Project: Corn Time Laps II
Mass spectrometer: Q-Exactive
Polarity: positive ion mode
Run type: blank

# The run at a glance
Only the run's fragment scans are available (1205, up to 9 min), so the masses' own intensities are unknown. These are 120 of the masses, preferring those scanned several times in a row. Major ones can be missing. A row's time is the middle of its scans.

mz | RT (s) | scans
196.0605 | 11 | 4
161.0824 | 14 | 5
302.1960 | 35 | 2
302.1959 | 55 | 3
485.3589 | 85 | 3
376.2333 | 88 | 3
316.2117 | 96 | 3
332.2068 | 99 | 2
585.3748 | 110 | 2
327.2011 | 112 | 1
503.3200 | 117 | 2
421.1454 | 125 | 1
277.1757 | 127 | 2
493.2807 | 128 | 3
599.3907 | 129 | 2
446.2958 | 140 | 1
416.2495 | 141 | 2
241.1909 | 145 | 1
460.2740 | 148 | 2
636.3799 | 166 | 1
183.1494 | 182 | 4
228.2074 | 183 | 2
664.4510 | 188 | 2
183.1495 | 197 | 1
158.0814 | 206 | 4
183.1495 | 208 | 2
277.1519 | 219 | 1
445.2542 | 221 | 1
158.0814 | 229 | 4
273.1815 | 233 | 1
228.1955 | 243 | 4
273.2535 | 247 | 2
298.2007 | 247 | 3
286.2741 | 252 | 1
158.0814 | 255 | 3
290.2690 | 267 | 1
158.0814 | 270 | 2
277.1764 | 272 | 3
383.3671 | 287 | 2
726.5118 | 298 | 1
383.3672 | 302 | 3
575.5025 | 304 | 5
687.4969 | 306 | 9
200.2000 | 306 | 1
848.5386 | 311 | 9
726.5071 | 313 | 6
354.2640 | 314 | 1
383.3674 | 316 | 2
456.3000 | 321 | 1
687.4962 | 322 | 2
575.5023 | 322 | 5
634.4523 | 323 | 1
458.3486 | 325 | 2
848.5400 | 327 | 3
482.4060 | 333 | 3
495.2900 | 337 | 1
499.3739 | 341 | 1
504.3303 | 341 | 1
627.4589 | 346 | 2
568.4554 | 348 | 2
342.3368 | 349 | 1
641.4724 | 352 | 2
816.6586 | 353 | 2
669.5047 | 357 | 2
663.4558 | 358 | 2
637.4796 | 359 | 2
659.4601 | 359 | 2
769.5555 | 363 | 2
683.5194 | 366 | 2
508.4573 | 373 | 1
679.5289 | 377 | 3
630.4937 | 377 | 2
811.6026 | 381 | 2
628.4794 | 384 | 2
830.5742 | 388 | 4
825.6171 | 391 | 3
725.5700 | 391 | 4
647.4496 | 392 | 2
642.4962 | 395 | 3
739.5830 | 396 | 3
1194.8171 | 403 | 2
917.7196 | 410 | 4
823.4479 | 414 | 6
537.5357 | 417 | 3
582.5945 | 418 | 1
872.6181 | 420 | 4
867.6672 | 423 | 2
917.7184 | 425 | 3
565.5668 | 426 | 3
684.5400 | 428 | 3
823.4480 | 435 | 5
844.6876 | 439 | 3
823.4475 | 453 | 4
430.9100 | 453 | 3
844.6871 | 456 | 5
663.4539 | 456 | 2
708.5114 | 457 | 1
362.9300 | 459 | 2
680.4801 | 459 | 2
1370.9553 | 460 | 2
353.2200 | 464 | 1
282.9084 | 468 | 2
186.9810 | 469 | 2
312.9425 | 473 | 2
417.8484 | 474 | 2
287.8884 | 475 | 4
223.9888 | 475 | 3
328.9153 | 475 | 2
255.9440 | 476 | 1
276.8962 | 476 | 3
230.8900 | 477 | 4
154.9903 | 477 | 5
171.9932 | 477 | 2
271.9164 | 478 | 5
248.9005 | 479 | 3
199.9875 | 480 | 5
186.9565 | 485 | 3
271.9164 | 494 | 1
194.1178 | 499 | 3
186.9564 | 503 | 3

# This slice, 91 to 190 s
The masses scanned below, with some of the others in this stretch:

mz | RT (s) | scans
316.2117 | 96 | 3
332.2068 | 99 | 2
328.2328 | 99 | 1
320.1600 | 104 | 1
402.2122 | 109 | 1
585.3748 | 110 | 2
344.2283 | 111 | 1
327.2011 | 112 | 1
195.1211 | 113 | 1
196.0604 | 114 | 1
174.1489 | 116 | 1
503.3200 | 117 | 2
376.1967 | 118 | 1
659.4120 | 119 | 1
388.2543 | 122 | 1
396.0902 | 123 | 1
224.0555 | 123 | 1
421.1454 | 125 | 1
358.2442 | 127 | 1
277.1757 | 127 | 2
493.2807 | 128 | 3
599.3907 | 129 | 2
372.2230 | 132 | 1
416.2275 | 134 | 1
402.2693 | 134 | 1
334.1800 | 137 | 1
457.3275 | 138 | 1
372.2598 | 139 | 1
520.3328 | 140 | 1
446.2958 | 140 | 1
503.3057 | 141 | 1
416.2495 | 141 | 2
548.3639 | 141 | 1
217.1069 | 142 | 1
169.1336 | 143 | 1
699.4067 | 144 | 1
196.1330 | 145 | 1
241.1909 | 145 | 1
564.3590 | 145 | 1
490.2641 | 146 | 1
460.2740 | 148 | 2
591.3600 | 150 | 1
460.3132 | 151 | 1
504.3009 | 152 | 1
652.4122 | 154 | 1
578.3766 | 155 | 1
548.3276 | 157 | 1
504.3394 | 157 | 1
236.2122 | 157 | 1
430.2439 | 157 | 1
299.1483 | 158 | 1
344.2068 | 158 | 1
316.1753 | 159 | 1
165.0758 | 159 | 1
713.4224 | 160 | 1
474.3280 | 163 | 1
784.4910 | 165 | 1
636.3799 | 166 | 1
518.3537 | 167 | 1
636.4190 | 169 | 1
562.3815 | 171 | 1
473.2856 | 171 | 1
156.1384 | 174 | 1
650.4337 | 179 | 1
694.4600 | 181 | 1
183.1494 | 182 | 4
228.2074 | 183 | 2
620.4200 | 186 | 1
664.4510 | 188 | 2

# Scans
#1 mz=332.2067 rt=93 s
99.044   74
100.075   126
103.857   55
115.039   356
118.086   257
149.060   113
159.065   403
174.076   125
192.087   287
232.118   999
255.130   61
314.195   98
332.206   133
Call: Fragment formulas: 232.118 C10H18NO5+, 159.065 C7H11O4+, 115.039 C5H7O3+. Likely formula C16H29NO6 ([M+H]+, ion C16H30NO6+).

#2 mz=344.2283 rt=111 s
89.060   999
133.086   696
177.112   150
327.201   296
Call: Assigned ions: 327.201 C14H31O8+, 133.086 C6H13O3+, 89.060 C4H9O2+. Best structure, with high confidence: heptaethylene glycol, OCCOCCOCCOCCOCCOCCOCCO (C14H30O8, [M+NH4]+). Class: Organooxygen compounds.
Chance of each structure for C14H30O8 [M+NH4]+: heptaethylene glycol, OCCOCCOCCOCCOCCOCCOCCO: 96%; something else: 4%

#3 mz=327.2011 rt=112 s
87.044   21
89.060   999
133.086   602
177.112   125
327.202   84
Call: Comes out with scan 2, and the two masses fit one molecule, C14H30O8, as [M+NH4]+ there and [M+H]+ here. That would make the ion C14H31O8+.

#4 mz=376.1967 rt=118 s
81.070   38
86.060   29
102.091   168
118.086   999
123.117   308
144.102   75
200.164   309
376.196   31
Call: Assigned ions: 200.164 C11H22NO2+, 144.102 C7H14NO2+, 123.117 C9H15+, 118.086 C5H12NO2+, 102.091 C5H12NO+. Likely formula C17H29NO8 ([M+H]+, ion C17H30NO8+).

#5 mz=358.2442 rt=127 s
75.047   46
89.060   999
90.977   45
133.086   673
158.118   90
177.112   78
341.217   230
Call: Fragments: 341.217 C15H33O8+, 177.112 C8H17O4+, 158.118 C8H16NO2+, 133.086 C6H13O3+, 89.060 C4H9O2+. Likely formula C15H32O8 ([M+NH4]+, ion C15H36NO8+). Class: Organooxygen compounds.

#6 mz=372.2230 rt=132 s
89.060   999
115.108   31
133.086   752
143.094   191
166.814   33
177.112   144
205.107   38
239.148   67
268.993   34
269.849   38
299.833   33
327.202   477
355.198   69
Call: Likely formula C15H30O9 ([M+NH4]+, ion C15H34NO9+). Class: Carboxylic acids and derivatives.
Chance of each structure for C15H30O9 [M+NH4]+: O=C(O)CCOCCOCCOCCOCCOCCOCCO: 43%; COC(=O)COCCOCCOCCOCCOCCOCCO: 9%; something else: 48%

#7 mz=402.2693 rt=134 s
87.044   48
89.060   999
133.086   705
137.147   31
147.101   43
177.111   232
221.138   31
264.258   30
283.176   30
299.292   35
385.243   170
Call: Fragment formulas: 177.111 C8H17O4+, 133.086 C6H13O3+, 89.060 C4H9O2+. Likely formula C17H36O9 ([M+NH4]+, ion C17H40NO9+).
Chance of each structure for C17H36O9 [M+NH4]+: COCCOCCOCCOCCOCCOCCOCCOCCO: 23%; OCCOCCOCCOCCCOCCOCCOCCOCCO (in silico): 6%; OCCOCCOCCCOCCOCCOCCOCCOCCO (in silico): 3%; something else: 68%

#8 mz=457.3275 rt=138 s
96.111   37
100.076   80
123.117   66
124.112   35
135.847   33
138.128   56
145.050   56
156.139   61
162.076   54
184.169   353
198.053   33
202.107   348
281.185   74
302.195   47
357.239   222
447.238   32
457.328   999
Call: Assigned product ions: 357.239 C18H33N2O5+, 281.185 C15H25N2O3+, 202.107 C9H16NO4+, 184.169 C11H22NO+, 123.117 C9H15+, 100.076 C5H10NO+. Likely formula C24H44N2O6 ([M+H]+, ion C24H45N2O6+).
Chance of each structure for C24H44N2O6 [M+H]+: CCON1C(C)(C)CC(OC(=O)CCC(=O)OC2CC(C)(C)N(O)C(C)(C)C2)CC1(C)C: 19%; CC1(C)CC(O)CC(C)(C)N1OC(=O)CCCCC(=O)ON1C(C)(C)CC(O)CC1(C)C: 12%; CC1(C)CC(OC(=O)CCCCC(=O)OC2CC(C)(C)N(O)C(C)(C)C2)CC(C)(C)N1O: 6%; CC1(C)CCCC(OC(=O)CCC(=O)OC2CC(C)(C)N(O)C(C)(C)C2)CC(C)(C)N1O: 3%; something else: 60%

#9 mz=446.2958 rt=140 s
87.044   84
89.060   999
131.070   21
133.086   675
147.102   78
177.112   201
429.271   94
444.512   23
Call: Peaks explained: 429.271 C19H41O10+, 177.112 C8H17O4+, 133.086 C6H13O3+, 89.060 C4H9O2+. Likely formula C19H40O10 ([M+NH4]+, ion C19H44NO10+).
Chance of each structure for C19H40O10 [M+NH4]+: CC(O)COCCOCCOCCOCCOCCOCCOCCOCCO: 27%; CC(CO)OCCOCCOCCOCCOCCOCCOCCOCCO (in silico): 9%; nonaethylene glycol monomethyl ether, COCCOCCOCCOCCOCCOCCOCCOCCOCCO: 7%; OCCCOCCOCCOCCOCCOCCOCCOCCOCCO (in silico): 4%; something else: 53%

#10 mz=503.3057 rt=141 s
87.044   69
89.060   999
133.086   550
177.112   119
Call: Peaks explained: 177.112 C8H17O4+, 133.086 C6H13O3+, 89.060 C4H9O2+, 87.044 C4H7O2+. [M+H]+ of C22H46O12, probably undecaethylene glycol, OCCOCCOCCOCCOCCOCCOCCOCCOCCOCCOCCO. Class: Organooxygen compounds.
Chance of each structure for C22H46O12 [M+H]+: undecaethylene glycol, OCCOCCOCCOCCOCCOCCOCCOCCOCCOCCOCCO: 86%; something else: 14%

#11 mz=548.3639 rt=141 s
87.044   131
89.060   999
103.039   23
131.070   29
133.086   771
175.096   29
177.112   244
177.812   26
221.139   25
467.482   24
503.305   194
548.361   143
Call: Fragments: 177.112 C8H17O4+, 133.086 C6H13O3+, 89.060 C4H9O2+. Likely formula C24H50O12 ([M+NH4]+, ion C24H54NO12+).
Chance of each structure for C24H50O12 [M+NH4]+: CCOCCOCCOCCOCCOCCOCCOCCOCCOCCOCCOCCO (in silico): 13%; something else: 87%

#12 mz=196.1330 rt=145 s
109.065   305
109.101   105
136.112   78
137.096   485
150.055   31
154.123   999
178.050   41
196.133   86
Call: Peaks explained: 154.123 C9H16NO+, 137.096 C9H13O+, 109.101 C8H13+, 109.065 C7H9O+. Ion formula C11H18NO2+; adduct and structure open.

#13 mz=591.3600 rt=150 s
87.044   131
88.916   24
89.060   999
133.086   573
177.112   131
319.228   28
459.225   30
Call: Assigned product ions: 177.112 C8H17O4+, 133.086 C6H13O3+, 89.060 C4H9O2+, 87.044 C4H7O2+. Best structure, with high confidence: HO-PEG13-OH, OCCOCCOCCOCCOCCOCCOCCOCCOCCOCCOCCOCCOCCO (C26H54O14, [M+H]+). Class: Organooxygen compounds.
Chance of each structure for C26H54O14 [M+H]+: HO-PEG13-OH, OCCOCCOCCOCCOCCOCCOCCOCCOCCOCCOCCOCCOCCO: 97%; something else: 3%

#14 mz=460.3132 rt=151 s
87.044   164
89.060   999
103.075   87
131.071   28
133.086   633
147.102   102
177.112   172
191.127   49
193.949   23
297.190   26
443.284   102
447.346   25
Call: Fragment formulas: 177.112 C8H17O4+, 133.086 C6H13O3+, 89.060 C4H9O2+. Likely formula C20H42O10 ([M+NH4]+, ion C20H46NO10+). Class: Organooxygen compounds.
Chance of each structure for C20H42O10 [M+NH4]+: OCCOCCOCCOCCOCCCCOCCOCCOCCOCCO: 48%; PEG-10EO, CCOCCOCCOCCOCCOCCOCCOCCOCCOCCO: 8%; something else: 44%

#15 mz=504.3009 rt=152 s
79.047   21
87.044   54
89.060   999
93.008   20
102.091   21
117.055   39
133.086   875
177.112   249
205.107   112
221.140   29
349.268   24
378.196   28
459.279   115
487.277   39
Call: Assigned product ions: 133.086 C6H13O3+, 89.060 C4H9O2+. Likely formula C21H42O12 ([M+NH4]+, ion C21H46NO12+). Class: Carboxylic acids and derivatives.
Chance of each structure for C21H42O12 [M+NH4]+: O=C(O)CCOCCOCCOCCOCCOCCOCCOCCOCCOCCO: 15%; COC(=O)COCCOCCOCCOCCOCCOCCOCCOCCOCCO: 7%; something else: 78%

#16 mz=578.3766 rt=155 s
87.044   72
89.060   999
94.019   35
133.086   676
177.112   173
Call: Assigned ions: 177.112 C8H17O4+, 133.086 C6H13O3+, 89.060 C4H9O2+. Likely formula C25H52O13 ([M+NH4]+, ion C25H56NO13+).
Chance of each structure for C25H52O13 [M+NH4]+: COCCOCCOCCOCCOCCOCCOCCOCCOCCOCCOCCOCCO: 19%; CC(O)COCCOCCOCCOCCOCCOCCOCCOCCOCCOCCOCCO: 11%; something else: 70%

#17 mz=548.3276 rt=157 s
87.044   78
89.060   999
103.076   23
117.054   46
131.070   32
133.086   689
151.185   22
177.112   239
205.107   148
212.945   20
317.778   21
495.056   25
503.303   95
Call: Assigned product ions: 205.107 C9H17O5+, 177.112 C8H17O4+, 133.086 C6H13O3+, 89.060 C4H9O2+. Likely formula C23H46O13 ([M+NH4]+, ion C23H50NO13+). Class: Carboxylic acids and derivatives.
Chance of each structure for C23H46O13 [M+NH4]+: O=C(O)CCOCCOCCOCCOCCOCCOCCOCCOCCOCCOCCO: 20%; COC(=O)COCCOCCOCCOCCOCCOCCOCCOCCOCCOCCO: 12%; O=COCCOCCOCCOCCOCCOCCOCCOCCOCCOCCOCCO (in silico): 11%; something else: 57%

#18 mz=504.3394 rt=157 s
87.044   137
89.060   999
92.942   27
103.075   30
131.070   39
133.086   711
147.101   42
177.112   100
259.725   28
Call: Assigned product ions: 177.112 C8H17O4+, 147.101 C7H15O3+, 133.086 C6H13O3+, 89.060 C4H9O2+, 87.044 C4H7O2+. Likely formula C22H46O11 ([M+NH4]+, ion C22H50NO11+).
Chance of each structure for C22H46O11 [M+NH4]+: CCOCCOCCOCCOCCOCCOCCOCCOCCOCCOCCO: 50%; CCC(O)COCCOCCOCCOCCOCCOCCOCCOCCOCCO: 4%; something else: 46%

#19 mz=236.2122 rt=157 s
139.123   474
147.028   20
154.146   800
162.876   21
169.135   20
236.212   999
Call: Best ion formula, uncertain: C14H26N3+.

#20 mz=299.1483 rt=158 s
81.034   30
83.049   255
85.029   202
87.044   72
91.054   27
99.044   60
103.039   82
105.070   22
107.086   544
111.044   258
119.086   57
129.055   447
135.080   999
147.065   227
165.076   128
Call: Fragments: 135.080 C9H11O+, 107.086 C8H11+. Likely formula C15H22O6 ([M+H]+, ion C15H23O6+).
Chance of each structure for C15H22O6 [M+H]+: Cc1ccc(C2OCC(O)C(C(O)C(O)CO)O2)cc1C: 17%; Cc1ccc(C2OC(CO)C(O)C(C(O)CO)O2)cc1C: 8%; Cc1ccc(C2OCC(O)C(C(O)C(O)CO)O2)c(C)c1: 6%; something else: 69%

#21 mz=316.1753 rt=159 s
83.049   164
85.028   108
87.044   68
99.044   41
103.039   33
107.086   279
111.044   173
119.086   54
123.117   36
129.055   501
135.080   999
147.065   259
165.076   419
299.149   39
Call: Comes out with scan 20, and together they fit one molecule, C15H22O6, as [M+H]+ there and [M+NH4]+ here. The ion is then C15H26NO6+.

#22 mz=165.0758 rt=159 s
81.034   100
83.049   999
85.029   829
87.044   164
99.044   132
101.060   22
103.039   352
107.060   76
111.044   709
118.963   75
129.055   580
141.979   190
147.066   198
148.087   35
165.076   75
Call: Assigned product ions: 85.029 C4H5O2+, 83.049 C5H7O+. Ion formula C6H13O5+; adduct and structure open.

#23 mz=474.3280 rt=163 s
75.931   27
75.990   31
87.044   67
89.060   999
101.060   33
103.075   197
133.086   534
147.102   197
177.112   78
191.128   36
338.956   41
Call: Fragment formulas: 147.102 C7H15O3+, 133.086 C6H13O3+, 89.060 C4H9O2+. Likely formula C21H44O10 ([M+NH4]+, ion C21H48NO10+).
Chance of each structure for C21H44O10 [M+NH4]+: CCOCCOCCOCCOCCOCCOCCOCCOCCOCCOC: 12%; something else: 88%

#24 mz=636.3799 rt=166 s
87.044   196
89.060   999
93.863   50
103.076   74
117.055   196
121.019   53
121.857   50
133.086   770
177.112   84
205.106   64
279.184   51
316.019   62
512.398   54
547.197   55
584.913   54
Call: Assigned ions: 133.086 C6H13O3+, 89.060 C4H9O2+. Likely formula C27H54O15 ([M+NH4]+, ion C27H58NO15+). Class: Carboxylic acids and derivatives.
Chance of each structure for C27H54O15 [M+NH4]+: O=C(O)CCOCCOCCOCCOCCOCCOCCOCCOCCOCCOCCOCCOCCO: 18%; COC(=O)COCCOCCOCCOCCOCCOCCOCCOCCOCCOCCOCCOCCO: 13%; O=COCCOCCOCCOCCOCCOCCOCCOCCOCCOCCOCCOCCOCCO (in silico): 5%; something else: 64%

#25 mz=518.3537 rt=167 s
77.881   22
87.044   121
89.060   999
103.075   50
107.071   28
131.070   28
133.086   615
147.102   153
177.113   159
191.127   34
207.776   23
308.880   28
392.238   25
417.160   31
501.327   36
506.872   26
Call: Fragments: 177.113 C8H17O4+, 147.102 C7H15O3+, 133.086 C6H13O3+, 89.060 C4H9O2+. Likely formula C23H48O11 ([M+NH4]+, ion C23H52NO11+). Class: Organooxygen compounds.

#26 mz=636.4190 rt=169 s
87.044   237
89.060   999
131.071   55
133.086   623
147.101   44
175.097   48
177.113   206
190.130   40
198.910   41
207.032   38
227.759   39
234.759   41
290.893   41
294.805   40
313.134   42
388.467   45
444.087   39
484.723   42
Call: Peaks explained: 133.086 C6H13O3+, 89.060 C4H9O2+, 87.044 C4H7O2+. Likely formula C28H58O14 ([M+NH4]+, ion C28H62NO14+). Class: Organooxygen compounds.
Chance of each structure for C28H58O14 [M+NH4]+: CCOCCOCCOCCOCCOCCOCCOCCOCCOCCOCCOCCOCCOCCO: 19%; OCCOCCOCCOCCOCCOCCOCCCCOCCOCCOCCOCCOCCOCCO (in silico): 13%; something else: 68%

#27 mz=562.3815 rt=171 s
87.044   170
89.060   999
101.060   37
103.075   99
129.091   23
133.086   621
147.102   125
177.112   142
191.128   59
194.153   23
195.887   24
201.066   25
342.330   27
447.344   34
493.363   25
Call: Assigned ions: 177.112 C8H17O4+, 147.102 C7H15O3+, 133.086 C6H13O3+, 103.075 C5H11O2+, 89.060 C4H9O2+, 87.044 C4H7O2+. Likely formula C25H52O12 ([M+NH4]+, ion C25H56NO12+). Class: Organooxygen compounds.
Chance of each structure for C25H52O12 [M+NH4]+: CC(C)OCCOCCOCCOCCOCCOCCOCCOCCOCCOCCOCCO: 6%; CCOCCOCCOCCOCCOCCOCCOCCOCCOCCOCCOCCOC: 5%; CC(COCCOCCOCCOCCOCCO)OCC(C)OCC(C)OCCOCCOCCO (in silico): 4%; something else: 85%

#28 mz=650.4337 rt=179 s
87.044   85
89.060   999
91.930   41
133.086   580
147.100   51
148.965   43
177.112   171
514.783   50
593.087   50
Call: Peaks explained: 177.112 C8H17O4+, 133.086 C6H13O3+, 89.060 C4H9O2+, 87.044 C4H7O2+. Likely formula C29H60O14 ([M+NH4]+, ion C29H64NO14+). Class: Organooxygen compounds.

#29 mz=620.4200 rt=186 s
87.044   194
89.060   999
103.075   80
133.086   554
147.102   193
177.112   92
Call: Peaks explained: 133.086 C6H13O3+, 89.060 C4H9O2+, 87.044 C4H7O2+. Likely formula C28H58O13 ([M+NH4]+, ion C28H62NO13+). Class: Organooxygen compounds.

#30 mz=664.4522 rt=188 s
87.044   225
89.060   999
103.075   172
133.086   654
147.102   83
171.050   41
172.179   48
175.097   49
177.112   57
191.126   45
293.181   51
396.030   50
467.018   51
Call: Assigned ions: 133.086 C6H13O3+, 103.075 C5H11O2+, 89.060 C4H9O2+, 87.044 C4H7O2+. Likely formula C30H62O14 ([M+NH4]+, ion C30H66NO14+). Class: Organooxygen compounds.

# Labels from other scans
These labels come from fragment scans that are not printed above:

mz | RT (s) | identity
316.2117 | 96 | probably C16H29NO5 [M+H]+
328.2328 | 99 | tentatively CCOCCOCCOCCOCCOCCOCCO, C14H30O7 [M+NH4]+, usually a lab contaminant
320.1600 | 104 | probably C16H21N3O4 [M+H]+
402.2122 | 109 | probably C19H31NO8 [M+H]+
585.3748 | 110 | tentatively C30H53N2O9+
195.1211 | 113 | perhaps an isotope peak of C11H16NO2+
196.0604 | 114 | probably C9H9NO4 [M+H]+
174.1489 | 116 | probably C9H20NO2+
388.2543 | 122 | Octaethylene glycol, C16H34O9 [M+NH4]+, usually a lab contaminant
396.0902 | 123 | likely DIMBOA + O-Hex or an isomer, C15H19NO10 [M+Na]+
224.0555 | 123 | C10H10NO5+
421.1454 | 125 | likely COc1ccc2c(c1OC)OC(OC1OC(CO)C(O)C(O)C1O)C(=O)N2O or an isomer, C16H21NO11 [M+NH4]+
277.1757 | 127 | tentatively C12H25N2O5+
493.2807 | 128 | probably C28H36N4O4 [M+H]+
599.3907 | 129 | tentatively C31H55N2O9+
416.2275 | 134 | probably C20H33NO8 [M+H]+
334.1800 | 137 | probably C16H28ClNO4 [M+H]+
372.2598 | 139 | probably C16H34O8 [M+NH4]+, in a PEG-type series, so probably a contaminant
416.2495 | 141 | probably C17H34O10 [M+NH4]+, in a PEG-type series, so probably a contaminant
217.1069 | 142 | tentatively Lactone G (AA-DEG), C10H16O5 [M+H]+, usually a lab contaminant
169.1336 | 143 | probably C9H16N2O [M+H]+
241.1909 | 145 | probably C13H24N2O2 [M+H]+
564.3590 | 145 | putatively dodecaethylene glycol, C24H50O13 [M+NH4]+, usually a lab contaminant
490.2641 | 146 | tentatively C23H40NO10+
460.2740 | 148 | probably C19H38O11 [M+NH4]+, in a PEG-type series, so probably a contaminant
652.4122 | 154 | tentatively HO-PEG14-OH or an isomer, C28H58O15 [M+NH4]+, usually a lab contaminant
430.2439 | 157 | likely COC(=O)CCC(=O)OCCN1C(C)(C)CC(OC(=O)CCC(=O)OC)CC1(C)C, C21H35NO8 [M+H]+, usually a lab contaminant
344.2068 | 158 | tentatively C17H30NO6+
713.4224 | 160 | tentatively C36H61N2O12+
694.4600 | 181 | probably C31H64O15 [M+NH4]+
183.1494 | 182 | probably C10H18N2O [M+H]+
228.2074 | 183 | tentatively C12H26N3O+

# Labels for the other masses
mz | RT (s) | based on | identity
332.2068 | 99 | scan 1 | probably C16H29NO6 [M+H]+
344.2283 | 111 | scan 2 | heptaethylene glycol, C14H30O8 [M+NH4]+, usually a lab contaminant
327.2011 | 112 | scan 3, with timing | probably [M+H]+ of the molecule that gives 344.2283 (heptaethylene glycol), usually a lab contaminant
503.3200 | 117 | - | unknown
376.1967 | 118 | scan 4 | probably C17H29NO8 [M+H]+
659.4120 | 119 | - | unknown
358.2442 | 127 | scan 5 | probably C15H32O8 [M+NH4]+
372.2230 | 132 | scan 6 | probably C15H30O9 [M+NH4]+, in a PEG-type series, so probably a contaminant
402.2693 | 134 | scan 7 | probably C17H36O9 [M+NH4]+
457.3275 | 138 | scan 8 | probably C24H44N2O6 [M+H]+
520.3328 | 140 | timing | probably [M+NH4]+ of the molecule that gives 503.3057 (likely undecaethylene glycol), usually a lab contaminant
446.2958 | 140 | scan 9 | probably C19H40O10 [M+NH4]+
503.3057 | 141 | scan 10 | likely undecaethylene glycol, C22H46O12 [M+H]+, usually a lab contaminant
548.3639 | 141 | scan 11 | probably C24H50O12 [M+NH4]+, in a PEG-type series, so probably a contaminant
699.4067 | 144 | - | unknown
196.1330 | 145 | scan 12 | C11H18NO2+
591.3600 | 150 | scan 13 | HO-PEG13-OH, C26H54O14 [M+H]+, usually a lab contaminant
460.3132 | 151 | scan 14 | probably C20H42O10 [M+NH4]+, in a PEG-type series, so probably a contaminant
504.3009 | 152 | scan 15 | probably C21H42O12 [M+NH4]+, in a PEG-type series, so probably a contaminant
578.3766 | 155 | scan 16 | probably C25H52O13 [M+NH4]+
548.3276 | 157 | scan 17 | probably C23H46O13 [M+NH4]+, in a PEG-type series, so probably a contaminant
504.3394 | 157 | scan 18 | probably C22H46O11 [M+NH4]+, in a PEG-type series, so probably a contaminant
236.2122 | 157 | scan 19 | tentatively C14H26N3+
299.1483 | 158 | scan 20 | probably C15H22O6 [M+H]+
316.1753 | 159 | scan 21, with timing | probably [M+NH4]+ of the molecule that gives 299.1483 (C15H22O6)
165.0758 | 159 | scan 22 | C6H13O5+
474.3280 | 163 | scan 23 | probably C21H44O10 [M+NH4]+
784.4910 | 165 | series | probably a PEG-type polymer or detergent, in a series 44.026 Da apart in neutral mass
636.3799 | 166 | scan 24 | probably C27H54O15 [M+NH4]+, in a PEG-type series, so probably a contaminant
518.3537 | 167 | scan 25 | probably C23H48O11 [M+NH4]+
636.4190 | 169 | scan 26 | probably C28H58O14 [M+NH4]+
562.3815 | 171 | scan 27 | probably C25H52O12 [M+NH4]+
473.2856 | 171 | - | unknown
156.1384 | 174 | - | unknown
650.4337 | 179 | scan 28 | probably C29H60O14 [M+NH4]+
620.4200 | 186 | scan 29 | probably C28H58O13 [M+NH4]+
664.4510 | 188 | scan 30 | probably C30H62O14 [M+NH4]+

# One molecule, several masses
- At 111 s, 2 masses probably come from one molecule, heptaethylene glycol (C14H30O8), usually a lab contaminant: 344.2283 [M+NH4]+ and 327.2011 [M+H]+.
- At 141 s, 2 masses probably come from one molecule, likely undecaethylene glycol (C22H46O12), usually a lab contaminant: 503.3057 [M+H]+ and 520.3328 [M+NH4]+.
- At 158 s, 2 masses probably come from one molecule, C15H22O6: 299.1483 [M+H]+ and 316.1753 [M+NH4]+.